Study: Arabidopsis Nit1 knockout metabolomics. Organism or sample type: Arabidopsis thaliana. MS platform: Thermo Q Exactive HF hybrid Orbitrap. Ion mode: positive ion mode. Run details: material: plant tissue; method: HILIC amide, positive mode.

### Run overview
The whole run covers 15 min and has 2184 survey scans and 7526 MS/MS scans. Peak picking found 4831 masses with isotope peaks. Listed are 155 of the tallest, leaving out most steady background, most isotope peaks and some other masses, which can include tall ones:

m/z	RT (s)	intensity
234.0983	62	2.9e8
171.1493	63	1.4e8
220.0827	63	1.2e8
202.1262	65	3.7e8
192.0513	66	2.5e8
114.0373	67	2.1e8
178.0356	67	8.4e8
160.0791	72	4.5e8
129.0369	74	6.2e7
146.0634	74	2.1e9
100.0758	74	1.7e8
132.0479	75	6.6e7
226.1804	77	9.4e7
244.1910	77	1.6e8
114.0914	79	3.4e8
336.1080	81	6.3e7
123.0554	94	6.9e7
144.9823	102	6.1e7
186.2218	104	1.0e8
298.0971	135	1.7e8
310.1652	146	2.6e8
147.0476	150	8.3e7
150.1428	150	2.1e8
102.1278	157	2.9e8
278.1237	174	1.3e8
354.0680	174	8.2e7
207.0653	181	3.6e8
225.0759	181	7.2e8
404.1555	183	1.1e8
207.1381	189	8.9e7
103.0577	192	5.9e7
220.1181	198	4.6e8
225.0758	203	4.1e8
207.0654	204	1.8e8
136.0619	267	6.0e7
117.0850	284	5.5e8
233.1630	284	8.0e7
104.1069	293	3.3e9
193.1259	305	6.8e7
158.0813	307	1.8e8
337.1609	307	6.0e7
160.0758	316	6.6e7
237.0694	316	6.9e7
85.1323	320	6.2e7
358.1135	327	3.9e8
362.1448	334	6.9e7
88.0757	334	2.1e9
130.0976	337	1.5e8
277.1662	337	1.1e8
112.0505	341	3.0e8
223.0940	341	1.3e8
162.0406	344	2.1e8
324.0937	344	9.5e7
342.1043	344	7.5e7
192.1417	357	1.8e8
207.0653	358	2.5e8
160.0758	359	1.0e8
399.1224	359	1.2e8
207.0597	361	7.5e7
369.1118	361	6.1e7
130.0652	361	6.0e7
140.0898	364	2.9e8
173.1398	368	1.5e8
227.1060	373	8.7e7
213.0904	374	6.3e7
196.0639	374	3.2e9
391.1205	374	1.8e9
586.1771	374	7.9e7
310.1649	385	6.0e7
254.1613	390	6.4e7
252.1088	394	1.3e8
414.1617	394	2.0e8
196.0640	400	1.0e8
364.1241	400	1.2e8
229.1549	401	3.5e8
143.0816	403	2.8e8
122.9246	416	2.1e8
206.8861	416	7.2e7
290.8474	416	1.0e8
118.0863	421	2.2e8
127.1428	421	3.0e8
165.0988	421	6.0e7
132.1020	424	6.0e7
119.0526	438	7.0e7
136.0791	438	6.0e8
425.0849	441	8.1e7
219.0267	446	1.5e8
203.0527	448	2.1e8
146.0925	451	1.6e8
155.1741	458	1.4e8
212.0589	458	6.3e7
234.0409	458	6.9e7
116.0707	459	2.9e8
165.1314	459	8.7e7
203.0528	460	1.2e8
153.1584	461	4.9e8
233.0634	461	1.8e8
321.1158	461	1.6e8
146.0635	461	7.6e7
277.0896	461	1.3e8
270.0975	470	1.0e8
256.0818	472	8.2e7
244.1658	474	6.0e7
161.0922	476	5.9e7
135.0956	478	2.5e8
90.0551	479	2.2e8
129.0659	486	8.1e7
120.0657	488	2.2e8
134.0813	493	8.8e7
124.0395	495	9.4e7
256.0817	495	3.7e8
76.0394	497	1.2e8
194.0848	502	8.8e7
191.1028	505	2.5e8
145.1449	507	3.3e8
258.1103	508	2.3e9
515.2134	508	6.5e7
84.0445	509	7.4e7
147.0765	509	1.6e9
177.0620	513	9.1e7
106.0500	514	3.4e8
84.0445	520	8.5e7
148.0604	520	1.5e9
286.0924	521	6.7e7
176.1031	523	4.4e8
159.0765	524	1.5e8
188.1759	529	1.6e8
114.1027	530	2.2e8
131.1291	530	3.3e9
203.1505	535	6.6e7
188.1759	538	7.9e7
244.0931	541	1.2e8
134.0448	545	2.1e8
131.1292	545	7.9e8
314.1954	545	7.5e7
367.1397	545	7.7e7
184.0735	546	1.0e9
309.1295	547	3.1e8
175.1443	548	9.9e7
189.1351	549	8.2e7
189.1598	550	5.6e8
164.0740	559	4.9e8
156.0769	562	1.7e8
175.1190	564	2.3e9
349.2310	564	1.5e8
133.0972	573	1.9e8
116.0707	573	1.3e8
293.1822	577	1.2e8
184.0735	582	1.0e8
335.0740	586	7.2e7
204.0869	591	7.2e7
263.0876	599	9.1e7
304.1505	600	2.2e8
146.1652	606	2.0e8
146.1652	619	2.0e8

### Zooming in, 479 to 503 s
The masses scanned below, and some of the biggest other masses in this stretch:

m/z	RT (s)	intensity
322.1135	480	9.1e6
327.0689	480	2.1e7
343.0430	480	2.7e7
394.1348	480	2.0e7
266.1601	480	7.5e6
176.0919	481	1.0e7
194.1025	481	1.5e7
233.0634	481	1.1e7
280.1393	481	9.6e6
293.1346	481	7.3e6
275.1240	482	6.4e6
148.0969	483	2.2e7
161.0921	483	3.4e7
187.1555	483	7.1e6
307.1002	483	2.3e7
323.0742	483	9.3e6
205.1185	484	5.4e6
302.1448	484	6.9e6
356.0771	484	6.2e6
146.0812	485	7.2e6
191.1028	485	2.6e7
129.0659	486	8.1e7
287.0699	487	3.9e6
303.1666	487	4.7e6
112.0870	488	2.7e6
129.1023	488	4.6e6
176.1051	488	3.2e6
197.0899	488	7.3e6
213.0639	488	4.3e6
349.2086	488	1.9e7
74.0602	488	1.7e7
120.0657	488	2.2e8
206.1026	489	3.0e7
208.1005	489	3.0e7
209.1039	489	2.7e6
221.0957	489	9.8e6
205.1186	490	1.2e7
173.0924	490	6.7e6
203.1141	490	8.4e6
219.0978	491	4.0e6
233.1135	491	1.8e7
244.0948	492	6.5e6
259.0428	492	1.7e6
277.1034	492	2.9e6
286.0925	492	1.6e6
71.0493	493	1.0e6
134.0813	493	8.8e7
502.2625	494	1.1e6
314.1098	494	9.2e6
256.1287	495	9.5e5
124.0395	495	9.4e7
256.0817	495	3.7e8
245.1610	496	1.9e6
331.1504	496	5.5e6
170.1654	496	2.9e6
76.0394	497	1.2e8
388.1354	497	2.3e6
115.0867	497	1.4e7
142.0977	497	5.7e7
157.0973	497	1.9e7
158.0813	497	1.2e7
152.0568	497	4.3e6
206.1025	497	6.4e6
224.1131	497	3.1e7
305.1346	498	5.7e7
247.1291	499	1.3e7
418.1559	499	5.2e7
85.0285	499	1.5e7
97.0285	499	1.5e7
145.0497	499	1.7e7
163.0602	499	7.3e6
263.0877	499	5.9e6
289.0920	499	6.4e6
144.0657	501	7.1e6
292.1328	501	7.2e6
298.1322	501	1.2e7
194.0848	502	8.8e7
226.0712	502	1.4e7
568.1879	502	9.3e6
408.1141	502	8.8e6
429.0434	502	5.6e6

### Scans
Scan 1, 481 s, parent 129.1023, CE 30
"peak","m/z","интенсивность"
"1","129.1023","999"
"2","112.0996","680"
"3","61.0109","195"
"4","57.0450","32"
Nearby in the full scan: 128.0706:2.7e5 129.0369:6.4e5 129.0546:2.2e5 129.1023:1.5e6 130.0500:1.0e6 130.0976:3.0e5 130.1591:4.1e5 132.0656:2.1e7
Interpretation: Ion C6H13N2O+, likely [M+H]+ of C6H12N2O; structure open. Estimated probability 0.89.
Peak formulas, by exact mass: m/z 57.0450 C2H5N2+ (C4H8O lost); m/z 129.1023 C6H13N2O+ (precursor)
Candidates for C6H12N2O [M+H]+, with the chance of each: N-(3,4,5,6-tetrahydro-2H-azepin-7-yl)hydroxylamine, ONC1=NCCCCC1, p=19%; 1-oxido-4-aza-1-azoniabicyclo[2.2.2]octane, [O-][N+]12CCN(CC1)CC2, p=7%; not listed, p=74%

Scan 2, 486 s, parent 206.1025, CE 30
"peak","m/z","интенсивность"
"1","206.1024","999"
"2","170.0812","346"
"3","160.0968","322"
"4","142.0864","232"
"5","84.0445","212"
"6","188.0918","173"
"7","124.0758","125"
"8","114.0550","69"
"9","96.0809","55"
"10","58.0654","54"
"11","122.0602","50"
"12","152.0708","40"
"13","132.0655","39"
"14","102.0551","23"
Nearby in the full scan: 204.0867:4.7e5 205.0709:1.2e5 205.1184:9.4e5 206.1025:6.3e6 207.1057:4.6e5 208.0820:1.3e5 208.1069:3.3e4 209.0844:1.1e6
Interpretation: Ion C8H16NO5+, likely [M+H]+ of C8H15NO5; structure open. Estimated probability 1.00. Likely class: Carboxylic acids and derivatives.
Peak formulas, by exact mass: m/z 58.0654 C3H8N+; m/z 84.0445 C4H6NO+; m/z 96.0809 C6H10N+; m/z 102.0551 C4H8NO2+; m/z 114.0550 C5H8NO2+ (C3H8O3 lost); m/z 122.0602 C7H8NO+; m/z 124.0758 C7H10NO+; m/z 132.0655 C5H10NO3+ (C3H6O2 lost); m/z 142.0864 C7H12NO2+ (CH2O2 + H2O lost); m/z 152.0708 C8H10NO2+ (3 H2O lost); m/z 160.0968 C7H14NO3+ (CH2O2 lost); m/z 170.0812 C8H12NO3+ (2 H2O lost); m/z 188.0918 C8H14NO4+ (H2O lost); m/z 206.1024 C8H16NO5+ (precursor)

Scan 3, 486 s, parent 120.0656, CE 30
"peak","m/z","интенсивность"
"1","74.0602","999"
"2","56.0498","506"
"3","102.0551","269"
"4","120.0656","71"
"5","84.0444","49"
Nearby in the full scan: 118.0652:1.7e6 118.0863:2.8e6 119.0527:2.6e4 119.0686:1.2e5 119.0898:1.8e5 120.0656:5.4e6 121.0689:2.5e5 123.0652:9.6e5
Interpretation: Ion C4H10NO3+, likely [M+H]+ of C4H9NO3; structure open. Estimated probability 1.00. Likely class: Carboxylic acids and derivatives.
Peak formulas, by exact mass: m/z 56.0498 C3H6N+ (CH2O2 + H2O lost); m/z 74.0602 C3H8NO+ (CH2O2 lost); m/z 84.0444 C4H6NO+ (2 H2O lost); m/z 102.0551 C4H8NO2+ (H2O lost); m/z 120.0656 C4H10NO3+ (precursor)
Candidates for C4H9NO3 [M+H]+, with the chance of each: threonine, CC(O)C(N)C(=O)O, p=14%; not listed, p=86%

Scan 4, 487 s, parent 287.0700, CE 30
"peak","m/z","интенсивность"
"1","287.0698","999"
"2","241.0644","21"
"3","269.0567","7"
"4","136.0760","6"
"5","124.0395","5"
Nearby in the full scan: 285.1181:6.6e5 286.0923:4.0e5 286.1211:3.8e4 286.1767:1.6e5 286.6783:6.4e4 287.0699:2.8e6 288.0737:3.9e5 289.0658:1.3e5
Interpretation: Composition C11H15N2O5S+; not identified further. Estimated probability 0.99.
Peak formulas, by exact mass: m/z 124.0395 C6H6NO2+; m/z 136.0760 C8H10NO+; m/z 241.0644 C10H13N2O3S+ (CH2O2 lost); m/z 287.0698 C11H15N2O5S+ (precursor)

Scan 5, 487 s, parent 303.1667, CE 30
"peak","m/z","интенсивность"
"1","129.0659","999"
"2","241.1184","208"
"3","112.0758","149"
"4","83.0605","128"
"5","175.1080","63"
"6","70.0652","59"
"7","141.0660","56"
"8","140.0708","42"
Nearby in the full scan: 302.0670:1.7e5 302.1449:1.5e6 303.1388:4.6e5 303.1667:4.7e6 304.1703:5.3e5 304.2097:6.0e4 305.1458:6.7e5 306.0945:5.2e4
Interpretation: Composition C12H23N4O5+; not identified further. Estimated probability 0.96. Likely class: Carboxylic acids and derivatives.
Peak formulas, by exact mass: m/z 70.0652 C4H8N+; m/z 83.0605 C4H7N2+; m/z 112.0758 C6H10NO+; m/z 129.0659 C5H9N2O2+; m/z 140.0708 C7H10NO2+; m/z 141.0660 C6H9N2O2+; m/z 175.1080 C7H15N2O3+; m/z 241.1184 C11H17N2O4+ (CH6N2O lost)

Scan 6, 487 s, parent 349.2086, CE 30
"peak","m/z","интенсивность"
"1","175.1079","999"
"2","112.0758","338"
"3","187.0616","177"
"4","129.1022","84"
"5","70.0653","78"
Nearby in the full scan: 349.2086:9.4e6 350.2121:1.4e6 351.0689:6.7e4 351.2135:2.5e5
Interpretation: Composition C14H29N4O6+; not identified further. Estimated probability 0.99.
Peak formulas, by exact mass: m/z 70.0653 C4H8N+; m/z 112.0758 C6H10NO+; m/z 129.1022 C6H13N2O+; m/z 175.1079 C7H15N2O3+; m/z 187.0616 C9H7N4O+

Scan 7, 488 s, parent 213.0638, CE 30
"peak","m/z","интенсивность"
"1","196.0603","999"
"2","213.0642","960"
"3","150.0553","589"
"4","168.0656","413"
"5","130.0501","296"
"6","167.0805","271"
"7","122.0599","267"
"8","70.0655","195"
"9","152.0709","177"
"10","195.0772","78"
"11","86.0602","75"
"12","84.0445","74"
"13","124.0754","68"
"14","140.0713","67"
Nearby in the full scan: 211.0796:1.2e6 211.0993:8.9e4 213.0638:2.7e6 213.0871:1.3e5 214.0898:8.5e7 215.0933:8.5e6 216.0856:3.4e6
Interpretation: Ion C7H14KN2O3+, likely [M+K]+ of C7H14N2O3; structure open. Estimated probability 0.76. Likely class: Carboxylic acids and derivatives. This ion alone may not settle the call.
Peak formulas, by exact mass: m/z 70.0655 C4H8N+; m/z 84.0445 C4H6NO+; m/z 86.0602 C4H8NO+; m/z 122.0599 C7H8NO+; m/z 124.0754 C7H10NO+; m/z 130.0501 C5H8NO3+ (C2H6KN lost); m/z 140.0713 C7H10NO2+; m/z 213.0642 C7H14KN2O3+ (precursor)

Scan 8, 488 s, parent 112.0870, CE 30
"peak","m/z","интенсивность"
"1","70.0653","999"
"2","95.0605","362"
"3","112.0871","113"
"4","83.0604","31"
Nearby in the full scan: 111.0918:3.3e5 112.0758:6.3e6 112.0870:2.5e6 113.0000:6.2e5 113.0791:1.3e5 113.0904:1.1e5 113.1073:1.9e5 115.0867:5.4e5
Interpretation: Ion C5H10N3+, likely [M+H]+ of C5H9N3; structure open. Estimated probability 0.95.
Peak formulas, by exact mass: m/z 70.0653 C4H8N+ (CH2N2 lost); m/z 95.0605 C5H7N2+ (NH3 lost); m/z 112.0871 C5H10N3+ (precursor)
Candidates for C5H9N3 [M+H]+, with the chance of each: 2,5-dihydropyrrole-1-carboximidamide, N=C(N)N1CC=CC1, p=21%; Histamine, NCCc1c[nH]cn1, p=6%; 6-methyl-4,5-dihydropyrimidin-2-amine, CC1=NC(N)=NCC1, p=4%; not listed, p=69%

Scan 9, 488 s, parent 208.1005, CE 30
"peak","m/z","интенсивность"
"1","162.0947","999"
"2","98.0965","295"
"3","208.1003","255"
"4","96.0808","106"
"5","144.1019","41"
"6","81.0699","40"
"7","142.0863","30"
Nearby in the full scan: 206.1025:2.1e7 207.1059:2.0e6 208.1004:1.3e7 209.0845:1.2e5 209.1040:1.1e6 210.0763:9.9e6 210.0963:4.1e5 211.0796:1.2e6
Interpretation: Ion C8H18NO3S+, likely [M+H]+ of C8H17NO3S; structure open. Estimated probability 1.00. Likely class: Carboxylic acids and derivatives.
Peak formulas, by exact mass: m/z 96.0808 C6H10N+; m/z 98.0965 C6H12N+; m/z 144.1019 C7H14NO2+ (CH4OS lost); m/z 162.0947 C7H16NOS+ (CH2O2 lost); m/z 208.1003 C8H18NO3S+ (precursor)
Candidates for C8H17NO3S [M+H]+, with the chance of each: CS(=O)CCCCCC(N)C(=O)O (in silico), p=9%; N-hydroxytrihomomethionine, CSCCCCCC(NO)C(=O)O, p=4%; not listed, p=87%

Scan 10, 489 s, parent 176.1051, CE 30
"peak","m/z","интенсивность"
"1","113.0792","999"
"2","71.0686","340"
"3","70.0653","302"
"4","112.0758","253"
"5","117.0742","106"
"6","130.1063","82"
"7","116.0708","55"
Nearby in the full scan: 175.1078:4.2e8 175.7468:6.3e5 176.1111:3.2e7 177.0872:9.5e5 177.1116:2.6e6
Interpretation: Fragments with one fitting formula: 116.0708 C5H10NO2+, 112.0758 C6H10NO+, 70.0653 C4H8N+. Commonly read as 70.0653 (proline immonium), though other structures fit. No confident formula. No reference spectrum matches. The spectrum may be mixed.

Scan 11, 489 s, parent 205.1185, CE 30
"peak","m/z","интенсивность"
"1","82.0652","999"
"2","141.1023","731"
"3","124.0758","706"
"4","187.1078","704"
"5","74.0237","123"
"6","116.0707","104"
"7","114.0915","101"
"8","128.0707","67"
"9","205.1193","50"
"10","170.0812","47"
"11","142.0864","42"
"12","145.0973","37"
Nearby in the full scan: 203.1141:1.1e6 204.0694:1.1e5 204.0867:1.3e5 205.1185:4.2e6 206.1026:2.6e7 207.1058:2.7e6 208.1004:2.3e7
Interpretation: Ion C8H17N2O4+, likely [M+H]+ of C8H16N2O4; structure open. Estimated probability 0.99. Likely class: Carboxylic acids and derivatives.
Peak formulas, by exact mass: m/z 74.0237 C2H4NO2+; m/z 82.0652 C5H8N+; m/z 114.0915 C6H12NO+ (C2H5NO3 lost); m/z 116.0707 C5H10NO2+ (C3H7NO2 lost); m/z 124.0758 C7H10NO+; m/z 128.0707 C6H10NO2+ (C2H7NO2 lost); m/z 141.1023 C7H13N2O+ (CH2O2 + H2O lost); m/z 142.0864 C7H12NO2+ (CH5NO2 lost); m/z 170.0812 C8H12NO3+ (H2O + NH3 lost); m/z 187.1078 C8H15N2O3+ (H2O lost); m/z 205.1193 C8H17N2O4+ (precursor)
Candidates for C8H16N2O4 [M+H]+, with the chance of each: CC(=O)NCCC(O)CC(N)C(=O)O (in silico), p=16%; N6-Acetyl-5S-hydroxy-lysine, CC(=O)NCC(O)CCC(N)C(=O)O, p=10%; not listed, p=74%

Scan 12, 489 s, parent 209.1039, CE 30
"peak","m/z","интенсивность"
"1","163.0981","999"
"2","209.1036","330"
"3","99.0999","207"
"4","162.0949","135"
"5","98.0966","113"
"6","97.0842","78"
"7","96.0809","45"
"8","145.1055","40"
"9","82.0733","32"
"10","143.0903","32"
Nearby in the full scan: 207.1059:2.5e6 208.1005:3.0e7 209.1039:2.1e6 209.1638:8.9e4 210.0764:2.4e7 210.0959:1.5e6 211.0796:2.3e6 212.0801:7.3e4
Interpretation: Composition C8H18NO3S+; not identified further. What was isolated is the M+1 isotope of that ion.

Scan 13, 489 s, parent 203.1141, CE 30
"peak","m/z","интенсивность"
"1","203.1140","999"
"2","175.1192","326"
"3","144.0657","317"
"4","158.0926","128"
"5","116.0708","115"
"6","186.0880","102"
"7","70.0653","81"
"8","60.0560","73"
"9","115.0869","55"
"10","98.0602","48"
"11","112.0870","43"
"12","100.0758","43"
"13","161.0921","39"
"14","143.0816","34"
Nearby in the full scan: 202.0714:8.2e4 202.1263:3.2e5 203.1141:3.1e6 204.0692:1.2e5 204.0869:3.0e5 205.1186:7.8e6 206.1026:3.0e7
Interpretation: Level 3: related to the [M+H]+ ion of C4:0 N-Acyl Arginine, CCCC(=O)NC(CCCN=C(N)N)C(=O)O, with -C3H6 (-42.0470 Da). Formula C7H14N4O3, [M+H]+.
Peak formulas, by exact mass: m/z 70.0653 C4H8N+; m/z 98.0602 C5H8NO+; m/z 100.0758 C5H10NO+; m/z 112.0870 C5H10N3+ (C2H5NO3 lost); m/z 115.0869 C5H11N2O+ (C2H4N2O2 lost); m/z 116.0708 C5H10NO2+ (C2H5N3O lost); m/z 143.0816 C6H11N2O2+ (CH4N2O lost); m/z 144.0657 C6H10NO3+ (CH5N3 lost); m/z 158.0926 C6H12N3O2+ (CH3NO lost); m/z 161.0921 C6H13N2O3+ (CH2N2 lost); m/z 175.1192 C6H15N4O2+ (CO lost); m/z 186.0880 C7H12N3O3+ (NH3 lost); m/z 203.1140 C7H15N4O3+ (precursor)

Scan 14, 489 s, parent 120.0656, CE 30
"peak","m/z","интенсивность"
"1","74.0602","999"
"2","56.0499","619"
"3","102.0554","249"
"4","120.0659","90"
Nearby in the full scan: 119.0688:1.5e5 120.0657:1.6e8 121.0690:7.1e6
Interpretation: Ion C4H10NO3+, likely [M+H]+ of C4H9NO3; structure open. Estimated probability 1.00. Likely class: Carboxylic acids and derivatives.
Peak formulas, by exact mass: m/z 56.0499 C3H6N+ (CH2O2 + H2O lost); m/z 74.0602 C3H8NO+ (CH2O2 lost); m/z 102.0554 C4H8NO2+ (H2O lost); m/z 120.0659 C4H10NO3+ (precursor)
Candidates for C4H9NO3 [M+H]+, with the chance of each: threonine, CC(O)C(N)C(=O)O, p=14%; not listed, p=86%

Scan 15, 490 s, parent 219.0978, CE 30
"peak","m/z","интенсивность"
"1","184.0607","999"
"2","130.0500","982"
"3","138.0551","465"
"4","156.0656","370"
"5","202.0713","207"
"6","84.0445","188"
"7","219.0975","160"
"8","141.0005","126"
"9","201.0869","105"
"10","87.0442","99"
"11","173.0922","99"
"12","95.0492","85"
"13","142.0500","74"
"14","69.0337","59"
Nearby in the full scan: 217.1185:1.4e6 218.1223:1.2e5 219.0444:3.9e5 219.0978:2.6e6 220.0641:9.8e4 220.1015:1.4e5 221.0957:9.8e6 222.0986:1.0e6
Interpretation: Ion C8H15N2O5+, likely [M+H]+ of C8H14N2O5; structure open. Estimated probability 0.99. Likely class: Carboxylic acids and derivatives.
Peak formulas, by exact mass: m/z 69.0337 C4H5O+; m/z 84.0445 C4H6NO+; m/z 87.0442 C4H7O2+; m/z 95.0492 C6H7O+; m/z 130.0500 C5H8NO3+ (C3H7NO2 lost); m/z 138.0551 C7H8NO2+; m/z 142.0500 C6H8NO3+ (C2H7NO2 lost); m/z 156.0656 C7H10NO3+ (CH5NO2 lost); m/z 173.0922 C7H13N2O3+ (CH2O2 lost); m/z 184.0607 C8H10NO4+ (H2O + NH3 lost); m/z 201.0869 C8H13N2O4+ (H2O lost); m/z 202.0713 C8H12NO5+ (NH3 lost); m/z 219.0975 C8H15N2O5+ (precursor)

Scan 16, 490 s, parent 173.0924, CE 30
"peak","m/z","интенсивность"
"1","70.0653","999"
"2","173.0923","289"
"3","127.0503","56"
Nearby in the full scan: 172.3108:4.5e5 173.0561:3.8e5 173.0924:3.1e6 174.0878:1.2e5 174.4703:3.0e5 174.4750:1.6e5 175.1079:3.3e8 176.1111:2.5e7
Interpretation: Ion C7H13N2O3+, likely [M+H]+ of C7H12N2O3; structure open. Estimated probability 0.97. Likely class: Carboxylic acids and derivatives.
Peak formulas, by exact mass: m/z 70.0653 C4H8N+; m/z 127.0503 C5H7N2O2+ (C2H6O lost); m/z 173.0923 C7H13N2O3+ (precursor)
Candidates for C7H12N2O3 [M+H]+, with the chance of each: H-pro-gly-oh, O=C(O)CNC(=O)C1CCCN1, p=30%; not listed, p=70%

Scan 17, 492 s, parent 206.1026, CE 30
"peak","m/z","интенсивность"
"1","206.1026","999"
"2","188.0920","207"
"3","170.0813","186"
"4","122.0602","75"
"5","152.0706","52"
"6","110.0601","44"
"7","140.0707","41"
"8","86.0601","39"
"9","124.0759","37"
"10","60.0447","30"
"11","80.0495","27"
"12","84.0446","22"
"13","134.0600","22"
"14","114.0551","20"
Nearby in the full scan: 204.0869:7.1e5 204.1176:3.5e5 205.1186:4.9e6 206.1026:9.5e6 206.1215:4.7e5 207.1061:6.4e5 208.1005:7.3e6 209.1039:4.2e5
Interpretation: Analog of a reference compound (CCCNC(C=O)C(O)C(O)C(O)CO); mass difference -16.0313, -CH4. So [M+H]+ of C8H15NO5. Treat the relationship as a lead only.
Peak formulas, by exact mass: m/z 84.0446 C4H6NO+; m/z 86.0601 C4H8NO+; m/z 110.0601 C6H8NO+; m/z 122.0602 C7H8NO+; m/z 124.0759 C7H10NO+; m/z 134.0600 C8H8NO+; m/z 140.0707 C7H10NO2+; m/z 152.0706 C8H10NO2+ (3 H2O lost); m/z 170.0813 C8H12NO3+ (2 H2O lost); m/z 188.0920 C8H14NO4+ (H2O lost); m/z 206.1026 C8H16NO5+ (precursor)

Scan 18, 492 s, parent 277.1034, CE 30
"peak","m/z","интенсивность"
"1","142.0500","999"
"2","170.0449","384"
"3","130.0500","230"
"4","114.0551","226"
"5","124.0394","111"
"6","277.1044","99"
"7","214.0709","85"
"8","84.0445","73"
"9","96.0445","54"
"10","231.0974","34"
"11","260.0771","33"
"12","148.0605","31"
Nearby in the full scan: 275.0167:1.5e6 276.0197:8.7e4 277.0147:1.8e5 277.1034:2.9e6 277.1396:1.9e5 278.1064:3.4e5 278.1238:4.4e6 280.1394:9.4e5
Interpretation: Ion C10H17N2O7+, likely [M+H]+ of C10H16N2O7; structure open. Estimated probability 0.98. Likely class: Carboxylic acids and derivatives.
Peak formulas, by exact mass: m/z 84.0445 C4H6NO+; m/z 96.0445 C5H6NO+; m/z 114.0551 C5H8NO2+; m/z 124.0394 C6H6NO2+; m/z 130.0500 C5H8NO3+; m/z 142.0500 C6H8NO3+; m/z 170.0449 C7H8NO4+; m/z 214.0709 C9H12NO5+ (CH5NO2 lost); m/z 277.1044 C10H17N2O7+ (precursor)

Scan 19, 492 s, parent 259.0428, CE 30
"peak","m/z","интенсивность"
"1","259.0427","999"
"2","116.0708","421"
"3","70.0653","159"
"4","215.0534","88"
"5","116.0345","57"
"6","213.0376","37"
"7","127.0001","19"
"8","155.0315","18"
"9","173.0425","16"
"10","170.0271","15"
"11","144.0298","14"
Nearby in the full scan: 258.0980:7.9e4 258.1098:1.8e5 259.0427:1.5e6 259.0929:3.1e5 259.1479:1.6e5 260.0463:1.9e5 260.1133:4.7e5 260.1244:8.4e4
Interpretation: Neutral losses: CO2 to 215.0534. Fragments with one fitting formula: 116.0345 C4H6NO3+. No confident formula. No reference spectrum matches.

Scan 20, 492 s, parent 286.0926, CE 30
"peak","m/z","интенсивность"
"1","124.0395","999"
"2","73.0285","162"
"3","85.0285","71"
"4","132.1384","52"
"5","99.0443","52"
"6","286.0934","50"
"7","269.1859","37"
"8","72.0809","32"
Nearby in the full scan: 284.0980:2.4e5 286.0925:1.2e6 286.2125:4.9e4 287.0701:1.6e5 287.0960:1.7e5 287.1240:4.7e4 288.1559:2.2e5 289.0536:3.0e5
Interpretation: Composition C12H16NO7+; not identified further. Estimated probability 1.00.
Peak formulas, by exact mass: m/z 73.0285 C3H5O2+; m/z 85.0285 C4H5O2+; m/z 99.0443 C5H7O2+; m/z 124.0395 C6H6NO2+; m/z 286.0934 C12H16NO7+ (precursor)
Candidates for C12H16NO7 [M]+, with the chance of each: N-Glucosylnicotinate, O=C(O)c1ccc[n+](C2OC(CO)C(O)C(O)C2O)c1, p=42%; O=CC(O)C(O)C(O)C(O)C[n+]1cccc(C(=O)O)c1 (in silico), p=4%; not listed, p=54%

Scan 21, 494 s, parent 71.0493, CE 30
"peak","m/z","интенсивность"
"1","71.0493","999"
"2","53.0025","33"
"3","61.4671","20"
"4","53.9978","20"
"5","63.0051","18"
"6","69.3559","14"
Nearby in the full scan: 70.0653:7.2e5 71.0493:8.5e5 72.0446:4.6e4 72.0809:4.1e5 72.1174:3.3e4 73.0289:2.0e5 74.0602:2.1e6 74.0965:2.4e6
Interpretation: Composition C4H7O+; not identified further. Possibly formed in the source.

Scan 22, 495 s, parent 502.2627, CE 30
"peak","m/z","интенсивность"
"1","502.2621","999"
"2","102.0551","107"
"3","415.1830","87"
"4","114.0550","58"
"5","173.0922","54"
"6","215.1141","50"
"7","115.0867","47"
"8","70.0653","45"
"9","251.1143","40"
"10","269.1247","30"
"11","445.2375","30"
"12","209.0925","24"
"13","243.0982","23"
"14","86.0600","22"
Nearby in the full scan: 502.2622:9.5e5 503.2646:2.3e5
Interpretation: Ion C20H36N7O8+, likely [M+H]+ of C20H35N7O8; structure open. Estimated probability 0.93.
Peak formulas, by exact mass: m/z 70.0653 C4H8N+; m/z 86.0600 C4H8NO+; m/z 102.0551 C4H8NO2+; m/z 114.0550 C5H8NO2+; m/z 115.0867 C5H11N2O+; m/z 173.0922 C7H13N2O3+; m/z 209.0925 C10H13N2O3+; m/z 215.1141 C8H15N4O3+; m/z 251.1143 C11H15N4O3+; m/z 269.1247 C11H17N4O4+; m/z 415.1830 C17H27N4O8+ (C3H9N3 lost); m/z 502.2621 C20H36N7O8+ (precursor)

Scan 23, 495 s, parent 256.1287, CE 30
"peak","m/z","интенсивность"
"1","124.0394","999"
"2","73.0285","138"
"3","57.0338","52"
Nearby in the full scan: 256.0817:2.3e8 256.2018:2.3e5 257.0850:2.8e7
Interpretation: Composition C11H18N3O4+; not identified further. Estimated probability 0.94. Likely class: Carboxylic acids and derivatives. This scan alone may not settle the call. The spectrum may be mixed.
Peak formulas, by exact mass: m/z 57.0338 C3H5O+; m/z 73.0285 C3H5O2+; m/z 124.0394 C6H6NO2+

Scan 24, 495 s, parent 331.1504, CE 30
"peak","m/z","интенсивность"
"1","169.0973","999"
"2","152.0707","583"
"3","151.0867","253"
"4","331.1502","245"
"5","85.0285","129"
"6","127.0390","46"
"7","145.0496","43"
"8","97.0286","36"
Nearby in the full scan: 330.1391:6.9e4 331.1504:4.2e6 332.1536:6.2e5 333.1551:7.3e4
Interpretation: Ion C14H23N2O7+, likely [M+H]+ of C14H22N2O7; structure open. Estimated probability 0.99.
Peak formulas, by exact mass: m/z 85.0285 C4H5O2+; m/z 127.0390 C6H7O3+; m/z 145.0496 C6H9O4+; m/z 151.0867 C8H11N2O+; m/z 152.0707 C8H10NO2+; m/z 169.0973 C8H13N2O2+; m/z 331.1502 C14H23N2O7+ (precursor)
Candidates for C14H22N2O7 [M+H]+, with the chance of each: Cc1ncc(CO)c(CN)c1OC1OC(CO)C(O)C(O)C1O, p=18%; Cc1ncc(COC2OC(CO)C(O)C(O)C2O)c(CN)c1O, p=15%; not listed, p=67%

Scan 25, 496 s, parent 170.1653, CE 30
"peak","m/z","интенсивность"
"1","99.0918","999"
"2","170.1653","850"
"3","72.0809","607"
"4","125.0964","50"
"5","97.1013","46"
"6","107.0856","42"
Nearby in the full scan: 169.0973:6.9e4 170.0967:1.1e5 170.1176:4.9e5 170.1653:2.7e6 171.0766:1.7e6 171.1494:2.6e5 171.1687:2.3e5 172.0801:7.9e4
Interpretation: Ion C9H20N3+, likely [M+H]+ of C9H19N3; structure open. Estimated probability 0.76.
Peak formulas, by exact mass: m/z 72.0809 C4H10N+ (C5H10N2 lost); m/z 97.1013 C7H13+ (C2H7N3 lost); m/z 99.0918 C5H11N2+ (C4H9N lost); m/z 170.1653 C9H20N3+ (precursor)

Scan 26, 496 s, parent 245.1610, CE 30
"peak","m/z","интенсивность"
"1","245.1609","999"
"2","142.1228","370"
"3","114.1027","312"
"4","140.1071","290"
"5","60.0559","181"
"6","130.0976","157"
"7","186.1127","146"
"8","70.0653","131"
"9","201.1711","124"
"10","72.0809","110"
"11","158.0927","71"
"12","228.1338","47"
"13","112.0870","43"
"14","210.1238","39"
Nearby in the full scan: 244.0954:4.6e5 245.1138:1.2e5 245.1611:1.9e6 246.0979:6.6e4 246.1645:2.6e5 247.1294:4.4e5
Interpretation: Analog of Octopine (CC(NC(CCCN=C(N)N)C(=O)O)C(=O)O); mass difference -1.9793, +CH2 -O. Likely C10H20N4O3, observed as [M+H]+. Treat the relationship as a lead only.
Peak formulas, by exact mass: m/z 70.0653 C4H8N+; m/z 72.0809 C4H10N+; m/z 112.0870 C5H10N3+; m/z 114.1027 C5H12N3+; m/z 130.0976 C5H12N3O+; m/z 140.1071 C8H14NO+; m/z 142.1228 C8H16NO+; m/z 158.0927 C6H12N3O2+ (C4H9NO lost); m/z 186.1127 C9H16NO3+ (CH5N3 lost); m/z 228.1338 C10H18N3O3+ (NH3 lost); m/z 245.1609 C10H21N4O3+ (precursor)

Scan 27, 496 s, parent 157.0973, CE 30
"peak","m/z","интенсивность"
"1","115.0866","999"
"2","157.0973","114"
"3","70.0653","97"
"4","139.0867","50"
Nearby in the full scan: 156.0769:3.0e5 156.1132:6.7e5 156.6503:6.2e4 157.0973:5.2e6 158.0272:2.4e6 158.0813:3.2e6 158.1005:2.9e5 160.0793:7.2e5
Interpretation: Ion C7H13N2O2+, likely [M+H]+ of C7H12N2O2; structure open. Estimated probability 0.84.
Peak formulas, by exact mass: m/z 70.0653 C4H8N+ (C3H5NO2 lost); m/z 115.0866 C5H11N2O+ (C2H2O lost); m/z 139.0867 C7H11N2O+ (H2O lost); m/z 157.0973 C7H13N2O2+ (precursor)
Candidates for C7H12N2O2 [M+H]+, with the chance of each: CC(=O)NC1CCCNC1=O, p=33%; not listed, p=67%

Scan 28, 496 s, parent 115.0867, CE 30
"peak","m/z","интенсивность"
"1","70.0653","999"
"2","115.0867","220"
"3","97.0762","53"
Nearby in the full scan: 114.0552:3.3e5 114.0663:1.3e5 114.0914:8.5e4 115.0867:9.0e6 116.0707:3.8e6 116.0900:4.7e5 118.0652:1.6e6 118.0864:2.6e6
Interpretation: Appears at about the same time as scan 27, whose fragments include this mass, so it may be a piece formed before the scan. Going by this scan only: Ion C5H11N2O+, likely [M+H]+ of C5H10N2O; structure open. Estimated probability 0.96. Likely class: Carboxylic acids and derivatives.
Peak formulas, by exact mass: m/z 70.0653 C4H8N+ (CH3NO lost); m/z 97.0762 C5H9N2+ (H2O lost); m/z 115.0867 C5H11N2O+ (precursor)
Candidates, with the chance of each: 3-aminopiperidin-2-one, NC1CCCNC1=O as [M+H]+, p=15%; Ornithine, NCCCC(N)C(=O)O as [M+H-H2O]+, p=15%; not listed, p=70%

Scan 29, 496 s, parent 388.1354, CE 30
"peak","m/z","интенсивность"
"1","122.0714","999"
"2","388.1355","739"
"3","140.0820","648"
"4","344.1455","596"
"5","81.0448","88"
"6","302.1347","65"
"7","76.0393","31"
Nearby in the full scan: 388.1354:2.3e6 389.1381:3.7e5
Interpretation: Ion C15H22N3O9+, likely [M+H]+ of C15H21N3O9; structure open. Estimated probability 0.96. Likely class: Organooxygen compounds.
Peak formulas, by exact mass: m/z 81.0448 C4H5N2+; m/z 122.0714 C6H8N3+; m/z 140.0820 C6H10N3O+; m/z 302.1347 C12H20N3O6+ (C3H2O3 lost); m/z 344.1455 C14H22N3O7+ (CO2 lost); m/z 388.1355 C15H22N3O9+ (precursor)

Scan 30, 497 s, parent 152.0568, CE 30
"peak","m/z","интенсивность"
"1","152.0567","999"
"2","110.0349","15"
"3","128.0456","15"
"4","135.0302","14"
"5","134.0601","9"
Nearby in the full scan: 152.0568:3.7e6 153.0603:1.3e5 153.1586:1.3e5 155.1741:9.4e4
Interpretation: Composition C5H6N5O+; not identified further. Estimated probability 1.00.
Peak formulas, by exact mass: m/z 110.0349 C4H4N3O+ (CH2N2 lost); m/z 135.0302 C5H3N4O+ (NH3 lost); m/z 152.0567 C5H6N5O+ (precursor)

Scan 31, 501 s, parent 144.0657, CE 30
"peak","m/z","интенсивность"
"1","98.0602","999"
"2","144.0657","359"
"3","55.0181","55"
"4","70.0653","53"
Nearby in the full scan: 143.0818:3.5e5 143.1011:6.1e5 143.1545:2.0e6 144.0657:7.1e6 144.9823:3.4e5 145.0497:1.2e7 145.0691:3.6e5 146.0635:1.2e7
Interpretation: Ion C6H10NO3+, likely [M+H]+ of C6H9NO3; structure open. Estimated probability 0.84. Likely class: Carboxylic acids and derivatives.
Peak formulas, by exact mass: m/z 55.0181 C3H3O+ (C3H7NO2 lost); m/z 70.0653 C4H8N+ (C2H2O3 lost); m/z 98.0602 C5H8NO+ (CH2O2 lost); m/z 144.0657 C6H10NO3+ (precursor)
Candidates for C6H9NO3 [M+H]+, with the chance of each: O=C1CCCC(C(=O)O)N1, p=7%; 2-methyl-3-oxopyrrolidine-2-carboxylic acid, CC1(C(=O)O)NCCC1=O, p=4%; [(2R)-1-methyl-5-oxopyrrolidin-2-yl] formate, CN1C(=O)CCC1OC=O, p=4%; not listed, p=85%

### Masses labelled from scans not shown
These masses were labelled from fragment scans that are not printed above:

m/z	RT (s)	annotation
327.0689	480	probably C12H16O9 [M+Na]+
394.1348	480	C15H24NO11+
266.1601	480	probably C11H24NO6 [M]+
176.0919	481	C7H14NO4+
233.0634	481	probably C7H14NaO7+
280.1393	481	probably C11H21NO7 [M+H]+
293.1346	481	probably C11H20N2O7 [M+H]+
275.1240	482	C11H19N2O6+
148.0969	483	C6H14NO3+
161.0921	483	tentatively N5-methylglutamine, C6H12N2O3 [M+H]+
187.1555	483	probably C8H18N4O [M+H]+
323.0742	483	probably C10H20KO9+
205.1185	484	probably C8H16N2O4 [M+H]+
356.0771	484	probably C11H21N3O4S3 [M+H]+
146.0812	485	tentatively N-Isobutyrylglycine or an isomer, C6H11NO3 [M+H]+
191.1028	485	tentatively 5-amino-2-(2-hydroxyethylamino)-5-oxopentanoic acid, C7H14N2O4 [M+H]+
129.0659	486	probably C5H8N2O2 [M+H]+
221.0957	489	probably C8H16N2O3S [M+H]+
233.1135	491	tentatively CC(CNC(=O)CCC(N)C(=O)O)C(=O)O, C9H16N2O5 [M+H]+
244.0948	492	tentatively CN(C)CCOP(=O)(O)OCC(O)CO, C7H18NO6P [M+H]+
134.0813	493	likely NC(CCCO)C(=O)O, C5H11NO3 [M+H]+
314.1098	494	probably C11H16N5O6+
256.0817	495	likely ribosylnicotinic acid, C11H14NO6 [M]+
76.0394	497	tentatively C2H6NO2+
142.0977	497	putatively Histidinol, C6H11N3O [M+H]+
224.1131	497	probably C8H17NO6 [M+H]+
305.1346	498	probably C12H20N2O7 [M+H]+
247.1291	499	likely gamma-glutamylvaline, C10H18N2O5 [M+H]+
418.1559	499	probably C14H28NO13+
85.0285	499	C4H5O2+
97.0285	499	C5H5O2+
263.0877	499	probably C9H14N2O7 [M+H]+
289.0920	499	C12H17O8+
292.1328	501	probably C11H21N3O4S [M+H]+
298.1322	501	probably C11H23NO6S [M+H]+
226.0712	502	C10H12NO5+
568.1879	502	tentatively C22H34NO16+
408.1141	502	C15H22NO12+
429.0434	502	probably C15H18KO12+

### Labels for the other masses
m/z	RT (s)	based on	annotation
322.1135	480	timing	probably [M+NH4]+ of the molecule that gives 327.0689 (C12H16O9)
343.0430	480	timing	probably [M+K]+ of the molecule that gives 327.0689 (C12H16O9)
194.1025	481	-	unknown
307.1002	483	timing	probably [M+Na]+ of the molecule that gives 323.0742 (C10H20O9)
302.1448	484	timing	probably [M+NH4]+ of the molecule that gives 323.0742 (C10H20O9)
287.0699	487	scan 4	C11H15N2O5S+
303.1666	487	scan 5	C12H23N4O5+
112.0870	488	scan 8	probably C5H9N3 [M+H]+
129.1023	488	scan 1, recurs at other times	probably C6H12N2O [M+H]+ (perhaps background, or a peak's tail)
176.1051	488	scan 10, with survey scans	probably an isotope peak of 175.1079
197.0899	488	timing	probably [M+Na]+ of the molecule that gives 213.0639 (C7H14N2O3)
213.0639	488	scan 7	probably C7H14N2O3 [M+K]+
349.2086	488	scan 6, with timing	probably [2M+H]+ of the molecule that gives 213.0639 (C7H14N2O3)
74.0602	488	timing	probably an in-source fragment of the molecule that gives 120.0657 (C4H9NO3)
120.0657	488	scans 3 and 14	probably C4H9NO3 [M+H]+
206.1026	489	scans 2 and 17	probably C8H15NO5 [M+H]+
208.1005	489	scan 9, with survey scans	probably an isotope peak of 206.1026, and not the ion that its scan alone suggests
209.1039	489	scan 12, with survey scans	probably an isotope peak of 206.1026
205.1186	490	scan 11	probably C8H16N2O4 [M+H]+
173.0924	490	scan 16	probably C7H12N2O3 [M+H]+
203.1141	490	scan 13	probably C7H14N4O3 [M+H]+
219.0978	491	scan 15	probably C8H14N2O5 [M+H]+
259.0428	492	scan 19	unknown
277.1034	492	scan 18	probably C10H16N2O7 [M+H]+
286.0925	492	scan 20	C12H16NO7+
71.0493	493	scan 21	probably C4H7O+
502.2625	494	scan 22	probably C20H35N7O8 [M+H]+
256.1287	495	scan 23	probably C11H18N3O4+ (the spectrum may be mixed)
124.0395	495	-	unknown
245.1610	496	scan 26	probably C10H20N4O3 [M+H]+
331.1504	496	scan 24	probably C14H22N2O7 [M+H]+
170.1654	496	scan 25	probably C9H19N3 [M+H]+
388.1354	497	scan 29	probably C15H21N3O9 [M+H]+
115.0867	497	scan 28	probably C5H10N2O [M+H]+
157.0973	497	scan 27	probably C7H12N2O2 [M+H]+
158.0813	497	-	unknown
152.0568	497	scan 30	C5H6N5O+
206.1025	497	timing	probably [M+H-H2O]+ of the molecule that gives 224.1131 (C8H17NO6)
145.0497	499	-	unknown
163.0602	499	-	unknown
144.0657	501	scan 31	probably C6H9NO3 [M+H]+
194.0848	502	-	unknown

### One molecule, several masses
- At 480 s, 3 masses probably come from one molecule, C12H16O9: 327.0689 [M+Na]+, 322.1135 [M+NH4]+ and 343.0430 [M+K]+.
- At 483 s, 3 masses probably come from one molecule, C10H20O9: 323.0742 [M+K]+, 307.1002 [M+Na]+ and 302.1448 [M+NH4]+.
- At 488 s, 3 masses probably come from one molecule, C7H14N2O3: 213.0639 [M+K]+, 197.0899 [M+Na]+ and 349.2086 [2M+H]+.
- At 488 s, 2 masses probably come from one molecule, C4H9NO3: 120.0657 [M+H]+ and 74.0602 fragment.
- At 497 s, 2 masses probably come from one molecule, C8H17NO6: 224.1131 [M+H]+ and 206.1025 [M+H-H2O]+.